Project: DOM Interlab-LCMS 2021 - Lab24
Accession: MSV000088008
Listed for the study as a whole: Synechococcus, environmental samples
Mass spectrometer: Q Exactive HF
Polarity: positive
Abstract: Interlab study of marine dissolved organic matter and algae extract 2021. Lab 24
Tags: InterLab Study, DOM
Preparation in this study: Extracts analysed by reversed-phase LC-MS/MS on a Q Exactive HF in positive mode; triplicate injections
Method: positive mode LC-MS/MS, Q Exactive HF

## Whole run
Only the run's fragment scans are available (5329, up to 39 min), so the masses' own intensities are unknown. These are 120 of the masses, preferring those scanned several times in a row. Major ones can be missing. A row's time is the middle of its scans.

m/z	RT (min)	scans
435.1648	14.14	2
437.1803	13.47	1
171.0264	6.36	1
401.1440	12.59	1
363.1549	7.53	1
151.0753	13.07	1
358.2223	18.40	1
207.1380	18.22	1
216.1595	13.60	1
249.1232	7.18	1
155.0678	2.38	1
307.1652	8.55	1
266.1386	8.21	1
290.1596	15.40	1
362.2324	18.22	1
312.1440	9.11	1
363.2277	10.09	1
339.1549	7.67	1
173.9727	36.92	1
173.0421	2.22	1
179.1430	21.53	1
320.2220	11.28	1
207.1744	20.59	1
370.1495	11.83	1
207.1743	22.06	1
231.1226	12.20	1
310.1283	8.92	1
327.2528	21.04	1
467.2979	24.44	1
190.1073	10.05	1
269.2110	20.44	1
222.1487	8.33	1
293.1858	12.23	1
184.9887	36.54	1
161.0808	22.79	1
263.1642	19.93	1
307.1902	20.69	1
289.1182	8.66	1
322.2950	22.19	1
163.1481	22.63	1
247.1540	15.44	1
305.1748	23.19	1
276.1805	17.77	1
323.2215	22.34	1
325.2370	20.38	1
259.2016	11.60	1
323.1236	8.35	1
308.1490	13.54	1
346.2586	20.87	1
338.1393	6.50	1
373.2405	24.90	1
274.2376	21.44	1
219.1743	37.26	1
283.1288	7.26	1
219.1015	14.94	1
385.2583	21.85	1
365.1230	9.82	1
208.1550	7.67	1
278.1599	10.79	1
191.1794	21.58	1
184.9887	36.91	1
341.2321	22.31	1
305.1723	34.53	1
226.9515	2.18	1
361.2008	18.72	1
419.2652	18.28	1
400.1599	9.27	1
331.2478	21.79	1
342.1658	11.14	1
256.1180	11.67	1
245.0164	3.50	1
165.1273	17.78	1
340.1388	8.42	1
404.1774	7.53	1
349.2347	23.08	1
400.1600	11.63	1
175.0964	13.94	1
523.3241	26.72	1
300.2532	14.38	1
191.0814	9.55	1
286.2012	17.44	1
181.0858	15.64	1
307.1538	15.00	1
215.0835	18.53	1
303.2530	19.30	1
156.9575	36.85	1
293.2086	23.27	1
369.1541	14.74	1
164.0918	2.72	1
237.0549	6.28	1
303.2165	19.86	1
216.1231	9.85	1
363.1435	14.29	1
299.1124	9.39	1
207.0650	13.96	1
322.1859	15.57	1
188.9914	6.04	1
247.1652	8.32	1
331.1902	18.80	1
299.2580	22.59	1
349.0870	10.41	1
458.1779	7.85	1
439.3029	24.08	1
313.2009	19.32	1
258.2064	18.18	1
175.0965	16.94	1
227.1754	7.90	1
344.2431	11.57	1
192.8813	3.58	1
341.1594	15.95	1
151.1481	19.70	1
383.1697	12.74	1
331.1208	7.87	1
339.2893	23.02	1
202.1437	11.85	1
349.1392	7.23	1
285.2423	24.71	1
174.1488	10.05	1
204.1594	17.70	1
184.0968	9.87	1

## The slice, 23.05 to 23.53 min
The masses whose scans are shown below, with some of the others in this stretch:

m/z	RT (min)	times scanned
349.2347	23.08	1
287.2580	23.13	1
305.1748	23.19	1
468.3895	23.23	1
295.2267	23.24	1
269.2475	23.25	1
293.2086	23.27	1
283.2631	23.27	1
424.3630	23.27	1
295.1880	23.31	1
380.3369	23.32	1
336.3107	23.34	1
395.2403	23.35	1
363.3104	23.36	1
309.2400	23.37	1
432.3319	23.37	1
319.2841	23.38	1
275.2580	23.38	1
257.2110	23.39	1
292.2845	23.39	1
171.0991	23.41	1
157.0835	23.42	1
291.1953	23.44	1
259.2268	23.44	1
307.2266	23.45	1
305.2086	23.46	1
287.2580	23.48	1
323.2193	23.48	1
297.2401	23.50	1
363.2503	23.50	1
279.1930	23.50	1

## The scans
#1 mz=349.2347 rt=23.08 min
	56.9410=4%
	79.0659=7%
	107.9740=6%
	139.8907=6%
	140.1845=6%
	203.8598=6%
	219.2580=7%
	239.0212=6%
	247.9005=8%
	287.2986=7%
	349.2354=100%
Tentative composition C19H34NaO4+. This ion alone may not settle the call.

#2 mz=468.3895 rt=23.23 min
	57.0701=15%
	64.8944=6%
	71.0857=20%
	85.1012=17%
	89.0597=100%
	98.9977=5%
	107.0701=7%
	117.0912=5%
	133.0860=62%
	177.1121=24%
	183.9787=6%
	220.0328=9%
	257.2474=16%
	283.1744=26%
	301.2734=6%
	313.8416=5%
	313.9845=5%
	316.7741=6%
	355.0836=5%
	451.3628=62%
[M+NH4]+ of C24H50O7; a weak lead is Hexaethylene glycol monododecyl ether, CCCCCCCCCCCCOCCOCCOCCOCCOCCOCCO or something close to it. Confidence 0.64. Class: Organooxygen compounds.
Annotated peaks: 57.0701: C4H9+; 71.0857: C5H11+; 85.1012: C6H13+; 107.0701: C4H11O3+; 117.0912: C6H13O2+; 257.2474: C16H33O2+; 283.1744: C12H27O7+; 451.3628: C24H51O7+ (NH3 lost)

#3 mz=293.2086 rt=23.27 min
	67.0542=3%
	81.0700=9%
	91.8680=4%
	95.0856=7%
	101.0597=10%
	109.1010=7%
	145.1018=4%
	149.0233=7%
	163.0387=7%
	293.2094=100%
Likely formula C16H30O3 ([M+Na]+, ion C16H30NaO3+). Confidence 0.89. Class: Fatty Acyls. This ion alone may not settle the call.
Annotated peaks: 67.0542: C5H7+; 81.0700: C6H9+; 95.0856: C7H11+; 101.0597: C5H9O2+; 109.1010: C8H13+; 145.1018: C11H13+; 293.2094: C16H30NaO3+ precursor

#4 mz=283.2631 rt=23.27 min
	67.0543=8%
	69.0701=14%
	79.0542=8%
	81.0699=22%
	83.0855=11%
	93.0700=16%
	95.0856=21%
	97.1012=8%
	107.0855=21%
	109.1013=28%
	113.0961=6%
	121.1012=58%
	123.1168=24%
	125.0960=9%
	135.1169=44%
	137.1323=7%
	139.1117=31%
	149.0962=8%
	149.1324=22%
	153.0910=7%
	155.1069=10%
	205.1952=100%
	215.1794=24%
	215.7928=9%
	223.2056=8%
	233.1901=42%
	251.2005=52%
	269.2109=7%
Likely formula C18H34O2 ([M+H]+, ion C18H35O2+). Confidence 0.82.
Annotated peaks: 67.0543: C5H7+; 69.0701: C5H9+; 79.0542: C6H7+; 81.0699: C6H9+; 83.0855: C6H11+; 93.0700: C7H9+; 95.0856: C7H11+; 97.1012: C7H13+; 107.0855: C8H11+; 109.1013: C8H13+; 113.0961: C7H13O+; 121.1012: C9H13+; 123.1168: C9H15+; 125.0960: C8H13O+; 135.1169: C10H15+; 137.1323: C10H17+; 139.1117: C9H15O+; 149.1324: C11H17+; 155.1069: C9H15O2+; 205.1952: C15H25+; 223.2056: C15H27O+ (C3H8O lost)

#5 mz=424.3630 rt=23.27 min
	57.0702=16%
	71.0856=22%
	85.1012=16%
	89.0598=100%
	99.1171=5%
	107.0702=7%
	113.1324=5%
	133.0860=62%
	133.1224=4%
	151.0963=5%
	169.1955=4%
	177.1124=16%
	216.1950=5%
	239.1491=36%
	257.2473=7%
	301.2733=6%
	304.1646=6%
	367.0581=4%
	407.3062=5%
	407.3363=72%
[M+NH4]+ of C22H46O6; probably Laureth-5, CCCCCCCCCCCCOCCOCCOCCOCCOCCO or a near isomer. Confidence 0.74. Class: Organooxygen compounds.
Annotated peaks: 57.0702: C4H9+; 71.0856: C5H11+; 85.1012: C6H13+; 99.1171: C7H15+; 107.0702: C4H11O3+; 113.1324: C8H17+; 133.1224: C7H17O2+; 151.0963: C6H15O4+; 169.1955: C12H25+; 216.1950: C12H26NO2+; 239.1491: C10H23O6+; 407.3363: C22H47O6+ (NH3 lost)

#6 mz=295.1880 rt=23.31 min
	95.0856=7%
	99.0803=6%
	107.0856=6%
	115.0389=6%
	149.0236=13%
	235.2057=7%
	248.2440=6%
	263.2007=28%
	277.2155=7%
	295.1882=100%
Tentative composition C15H28NaO4+. This ion alone may not settle the call.

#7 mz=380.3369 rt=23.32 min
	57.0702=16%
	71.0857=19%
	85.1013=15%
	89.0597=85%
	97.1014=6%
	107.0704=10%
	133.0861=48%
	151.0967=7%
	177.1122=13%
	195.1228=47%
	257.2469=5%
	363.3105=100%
[M+NH4]+ of C20H42O5; probably 3,6,9,12-Tetraoxatetracosan-1-ol, CCCCCCCCCCCCOCCOCCOCCOCCO or a near isomer. Confidence 0.81. Class: Organooxygen compounds.
Annotated peaks: 57.0702: C4H9+; 71.0857: C5H11+; 85.1013: C6H13+; 97.1014: C7H13+; 107.0704: C4H11O3+; 151.0967: C6H15O4+; 195.1228: C8H19O5+; 363.3105: C20H43O5+ (NH3 lost)

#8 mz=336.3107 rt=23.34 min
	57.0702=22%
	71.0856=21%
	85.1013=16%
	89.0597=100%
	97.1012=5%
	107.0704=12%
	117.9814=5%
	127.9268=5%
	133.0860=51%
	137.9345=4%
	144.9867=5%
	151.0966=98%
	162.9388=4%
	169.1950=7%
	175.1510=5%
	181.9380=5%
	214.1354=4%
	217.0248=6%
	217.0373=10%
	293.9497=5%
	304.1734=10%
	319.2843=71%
[M+NH4]+ of C18H38O4; a weak lead is Triethylene Glycol Monododecyl Ether, CCCCCCCCCCCCOCCOCCOCCO or something close to it. Confidence 0.62. Class: Organooxygen compounds.
Annotated peaks: 57.0702: C4H9+; 71.0856: C5H11+; 85.1013: C6H13+; 97.1012: C7H13+; 107.0704: C4H11O3+; 151.0966: C6H15O4+; 169.1950: C12H25+; 319.2843: C18H39O4+ (NH3 lost)

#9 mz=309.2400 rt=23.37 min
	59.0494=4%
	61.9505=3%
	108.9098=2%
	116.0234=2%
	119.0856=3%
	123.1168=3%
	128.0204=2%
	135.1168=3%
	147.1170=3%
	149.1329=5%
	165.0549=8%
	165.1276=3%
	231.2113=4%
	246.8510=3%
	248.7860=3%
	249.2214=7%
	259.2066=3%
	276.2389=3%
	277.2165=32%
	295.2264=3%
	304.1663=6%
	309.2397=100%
Fragments with one fitting formula: 59.0494 C3H7O+. No confident formula. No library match.

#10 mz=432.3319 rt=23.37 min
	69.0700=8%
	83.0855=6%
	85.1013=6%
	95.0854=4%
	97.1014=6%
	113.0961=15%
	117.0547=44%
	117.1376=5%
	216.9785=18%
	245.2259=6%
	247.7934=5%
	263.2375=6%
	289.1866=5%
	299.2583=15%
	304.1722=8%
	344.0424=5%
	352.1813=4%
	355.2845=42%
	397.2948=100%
Tentative composition C23H46NO6+.
Annotated peaks: 69.0700: C5H9+; 83.0855: C6H11+; 85.1013: C6H13+; 95.0854: C7H11+; 97.1014: C7H13+; 113.0961: C7H13O+; 117.0547: C5H9O3+; 299.2583: C18H35O3+; 355.2845: C21H39O4+ (C2H7NO2 lost); 397.2948: C23H41O5+ (H2O + NH3 lost)

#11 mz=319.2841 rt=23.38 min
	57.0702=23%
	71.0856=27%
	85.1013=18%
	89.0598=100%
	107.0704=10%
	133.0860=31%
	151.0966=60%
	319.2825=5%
Elutes with scan 8, and the two masses fit one molecule, C18H38O4, as [M+NH4]+ there and [M+H]+ here. [M+H]+ of Triethylene Glycol Monododecyl Ether (C18H38O4); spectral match. CCCCCCCCCCCCOCCOCCOCCO Chain isomers are possible.
Annotated peaks: 57.0702: C4H9+; 71.0856: C5H11+; 85.1013: C6H13+; 107.0704: C4H11O3+; 151.0966: C6H15O4+; 319.2825: C18H39O4+ precursor

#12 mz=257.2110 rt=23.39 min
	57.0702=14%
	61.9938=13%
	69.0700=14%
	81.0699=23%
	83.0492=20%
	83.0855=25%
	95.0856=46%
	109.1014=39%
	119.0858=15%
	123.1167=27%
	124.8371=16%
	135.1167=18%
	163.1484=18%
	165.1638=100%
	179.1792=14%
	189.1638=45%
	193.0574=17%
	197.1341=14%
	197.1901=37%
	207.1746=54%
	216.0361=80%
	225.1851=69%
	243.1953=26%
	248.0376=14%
Likely formula C15H28O3 ([M+H]+, ion C15H29O3+). Confidence 0.85.
Annotated peaks: 57.0702: C4H9+; 69.0700: C5H9+; 81.0699: C6H9+; 83.0492: C5H7O+; 83.0855: C6H11+; 95.0856: C7H11+; 109.1014: C8H13+; 119.0858: C9H11+; 123.1167: C9H15+; 135.1167: C10H15+; 163.1484: C12H19+; 165.1638: C12H21+ (C3H8O3 lost); 179.1792: C13H23+ (C2H6O3 lost); 189.1638: C14H21+; 197.1901: C13H25O+ (C2H4O2 lost); 207.1746: C14H23O+; 225.1851: C14H25O2+ (CH4O lost); 243.1953: C14H27O3+ (CH2 lost)

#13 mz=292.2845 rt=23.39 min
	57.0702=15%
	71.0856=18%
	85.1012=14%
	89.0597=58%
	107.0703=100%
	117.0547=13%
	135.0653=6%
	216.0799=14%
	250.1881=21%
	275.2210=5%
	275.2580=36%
[M+NH4]+ of C16H34O3; a weak lead is 2-(2-dodecoxyethoxy)ethanol, CCCCCCCCCCCCOCCOCCO or something close to it. Confidence 0.51. Class: Organooxygen compounds.
Annotated peaks: 57.0702: C4H9+; 71.0856: C5H11+; 85.1012: C6H13+; 107.0703: C4H11O3+; 275.2580: C16H35O3+ (NH3 lost)

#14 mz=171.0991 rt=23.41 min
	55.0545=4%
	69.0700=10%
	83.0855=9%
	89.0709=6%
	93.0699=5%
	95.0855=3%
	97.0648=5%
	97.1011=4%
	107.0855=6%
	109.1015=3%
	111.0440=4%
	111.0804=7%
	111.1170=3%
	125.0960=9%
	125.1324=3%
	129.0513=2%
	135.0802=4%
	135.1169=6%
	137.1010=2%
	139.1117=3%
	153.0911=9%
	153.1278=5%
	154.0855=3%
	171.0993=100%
Losses from the precursor: C3H6 to 129.0513. Fragments with one fitting formula: 111.0440 C6H7O2+, 97.0648 C6H9O+. No confident formula. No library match.

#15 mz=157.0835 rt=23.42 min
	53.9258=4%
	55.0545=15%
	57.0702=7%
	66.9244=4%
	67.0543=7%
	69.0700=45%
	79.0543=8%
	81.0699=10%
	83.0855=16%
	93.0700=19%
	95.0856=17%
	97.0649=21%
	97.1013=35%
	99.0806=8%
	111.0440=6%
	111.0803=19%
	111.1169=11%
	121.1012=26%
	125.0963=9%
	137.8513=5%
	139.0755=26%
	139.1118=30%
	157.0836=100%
Likely formula C6H14O3 ([M+Na]+, ion C6H14NaO3+).

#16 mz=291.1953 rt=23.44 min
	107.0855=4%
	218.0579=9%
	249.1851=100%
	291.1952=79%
Tentative composition C18H27O3+. Confidence 0.81.
Annotated peaks: 107.0855: C8H11+; 249.1851: C16H25O2+ (C2H2O lost); 291.1952: C18H27O3+ precursor
Possible structures for C18H26O3 [M+H]+ (probability): C=C1CC(C)(C(C)(C)C)C(=O)C2C1C(C(C)=O)C2C(C)=O: 0.11; COc1cc(C)c(OC(C)=O)c2c1C(C)CCC2C(C)C: 0.06; other: 0.83

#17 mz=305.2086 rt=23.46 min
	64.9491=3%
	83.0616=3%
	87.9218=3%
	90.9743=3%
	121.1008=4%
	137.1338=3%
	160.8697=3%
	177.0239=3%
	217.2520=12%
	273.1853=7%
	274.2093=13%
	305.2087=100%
Composition C17H30NaO3+; not identified further. This ion alone may not settle the call.

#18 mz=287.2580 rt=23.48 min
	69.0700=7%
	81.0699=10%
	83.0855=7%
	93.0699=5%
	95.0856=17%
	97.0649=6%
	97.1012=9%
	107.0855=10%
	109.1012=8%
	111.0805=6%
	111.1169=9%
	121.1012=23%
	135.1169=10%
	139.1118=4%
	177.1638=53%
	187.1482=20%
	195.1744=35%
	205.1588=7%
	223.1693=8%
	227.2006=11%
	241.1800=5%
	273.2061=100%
Likely formula C17H34O3 ([M+H]+, ion C17H35O3+). Much of the strong signal is not assigned to this ion.

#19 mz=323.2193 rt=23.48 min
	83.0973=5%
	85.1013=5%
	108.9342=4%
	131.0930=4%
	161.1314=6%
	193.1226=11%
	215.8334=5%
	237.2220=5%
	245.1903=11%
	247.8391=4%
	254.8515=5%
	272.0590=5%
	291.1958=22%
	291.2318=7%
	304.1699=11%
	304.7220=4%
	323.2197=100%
Composition C17H32NaO4+; not identified further. This ion alone may not settle the call.

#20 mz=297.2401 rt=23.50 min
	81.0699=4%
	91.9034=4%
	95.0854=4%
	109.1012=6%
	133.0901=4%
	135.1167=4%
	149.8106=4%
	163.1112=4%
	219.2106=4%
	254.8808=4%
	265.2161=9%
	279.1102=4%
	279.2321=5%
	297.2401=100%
Composition C16H34NaO3+; not identified further. This ion alone may not settle the call.

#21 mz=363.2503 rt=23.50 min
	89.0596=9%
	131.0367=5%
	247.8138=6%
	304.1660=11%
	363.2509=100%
Composition C20H36NaO4+; not identified further. This ion alone may not settle the call.

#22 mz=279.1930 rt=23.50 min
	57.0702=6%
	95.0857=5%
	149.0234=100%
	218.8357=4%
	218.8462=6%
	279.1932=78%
Composition C15H28NaO3+; not identified further. This ion alone may not settle the call.

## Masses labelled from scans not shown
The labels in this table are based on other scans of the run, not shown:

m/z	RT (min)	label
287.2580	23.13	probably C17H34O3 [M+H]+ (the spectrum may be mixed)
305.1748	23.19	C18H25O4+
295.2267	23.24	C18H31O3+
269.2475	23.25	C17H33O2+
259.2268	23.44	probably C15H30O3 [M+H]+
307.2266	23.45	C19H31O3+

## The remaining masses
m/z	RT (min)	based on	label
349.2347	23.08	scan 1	tentatively C19H34NaO4+
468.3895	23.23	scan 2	tentatively Hexaethylene glycol monododecyl ether or an isomer, C24H50O7 [M+NH4]+, usually a lab contaminant
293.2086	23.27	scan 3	probably C16H30O3 [M+Na]+
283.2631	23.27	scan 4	probably C18H34O2 [M+H]+
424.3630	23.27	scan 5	likely Laureth-5 or an isomer, C22H46O6 [M+NH4]+, usually a lab contaminant
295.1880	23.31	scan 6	tentatively C15H28NaO4+
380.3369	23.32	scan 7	likely 3,6,9,12-Tetraoxatetracosan-1-ol or an isomer, C20H42O5 [M+NH4]+, usually a lab contaminant
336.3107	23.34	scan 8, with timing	probably [M+NH4]+ of the molecule that gives 319.2841 (putatively Triethylene Glycol Monododecyl Ether or an isomer), usually a lab contaminant
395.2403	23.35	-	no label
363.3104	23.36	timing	probably [M+H]+ of the molecule that gives 380.3369 (likely 3,6,9,12-Tetraoxatetracosan-1-ol or an isomer), usually a lab contaminant
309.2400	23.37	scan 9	no label
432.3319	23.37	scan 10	tentatively C23H46NO6+
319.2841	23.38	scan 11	putatively Triethylene Glycol Monododecyl Ether or an isomer, C18H38O4 [M+H]+, usually a lab contaminant
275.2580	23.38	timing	probably [M+H]+ of the molecule that gives 292.2845 (tentatively 2-(2-dodecoxyethoxy)ethanol or an isomer), usually a lab contaminant
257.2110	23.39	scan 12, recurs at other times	probably C15H28O3 [M+H]+ (perhaps background, or a peak's tail)
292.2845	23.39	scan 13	tentatively 2-(2-dodecoxyethoxy)ethanol or an isomer, C16H34O3 [M+NH4]+, usually a lab contaminant
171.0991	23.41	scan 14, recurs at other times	no label (perhaps background, or a peak's tail)
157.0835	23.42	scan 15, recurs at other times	probably C6H14O3 [M+Na]+ (perhaps background, or a peak's tail)
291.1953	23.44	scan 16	tentatively C18H27O3+
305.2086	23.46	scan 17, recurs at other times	probably C17H30NaO3+ (perhaps background, or a peak's tail)
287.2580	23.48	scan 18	probably C17H34O3 [M+H]+ (the spectrum may be mixed)
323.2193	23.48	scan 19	probably C17H32NaO4+
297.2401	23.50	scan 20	probably C16H34NaO3+
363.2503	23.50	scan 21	probably C20H36NaO4+
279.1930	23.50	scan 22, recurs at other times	probably C15H28NaO3+ (perhaps background, or a peak's tail)

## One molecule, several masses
- At 23.32 min, 2 masses probably come from one molecule, likely 3,6,9,12-Tetraoxatetracosan-1-ol or an isomer (C20H42O5), usually a lab contaminant: 380.3369 [M+NH4]+ and 363.3104 [M+H]+.
- At 23.38 min, 2 masses probably come from one molecule, putatively Triethylene Glycol Monododecyl Ether or an isomer (C18H38O4), usually a lab contaminant: 319.2841 [M+H]+ and 336.3107 [M+NH4]+.
- At 23.39 min, 2 masses probably come from one molecule, tentatively 2-(2-dodecoxyethoxy)ethanol or an isomer (C16H34O3), usually a lab contaminant: 292.2845 [M+NH4]+ and 275.2580 [M+H]+.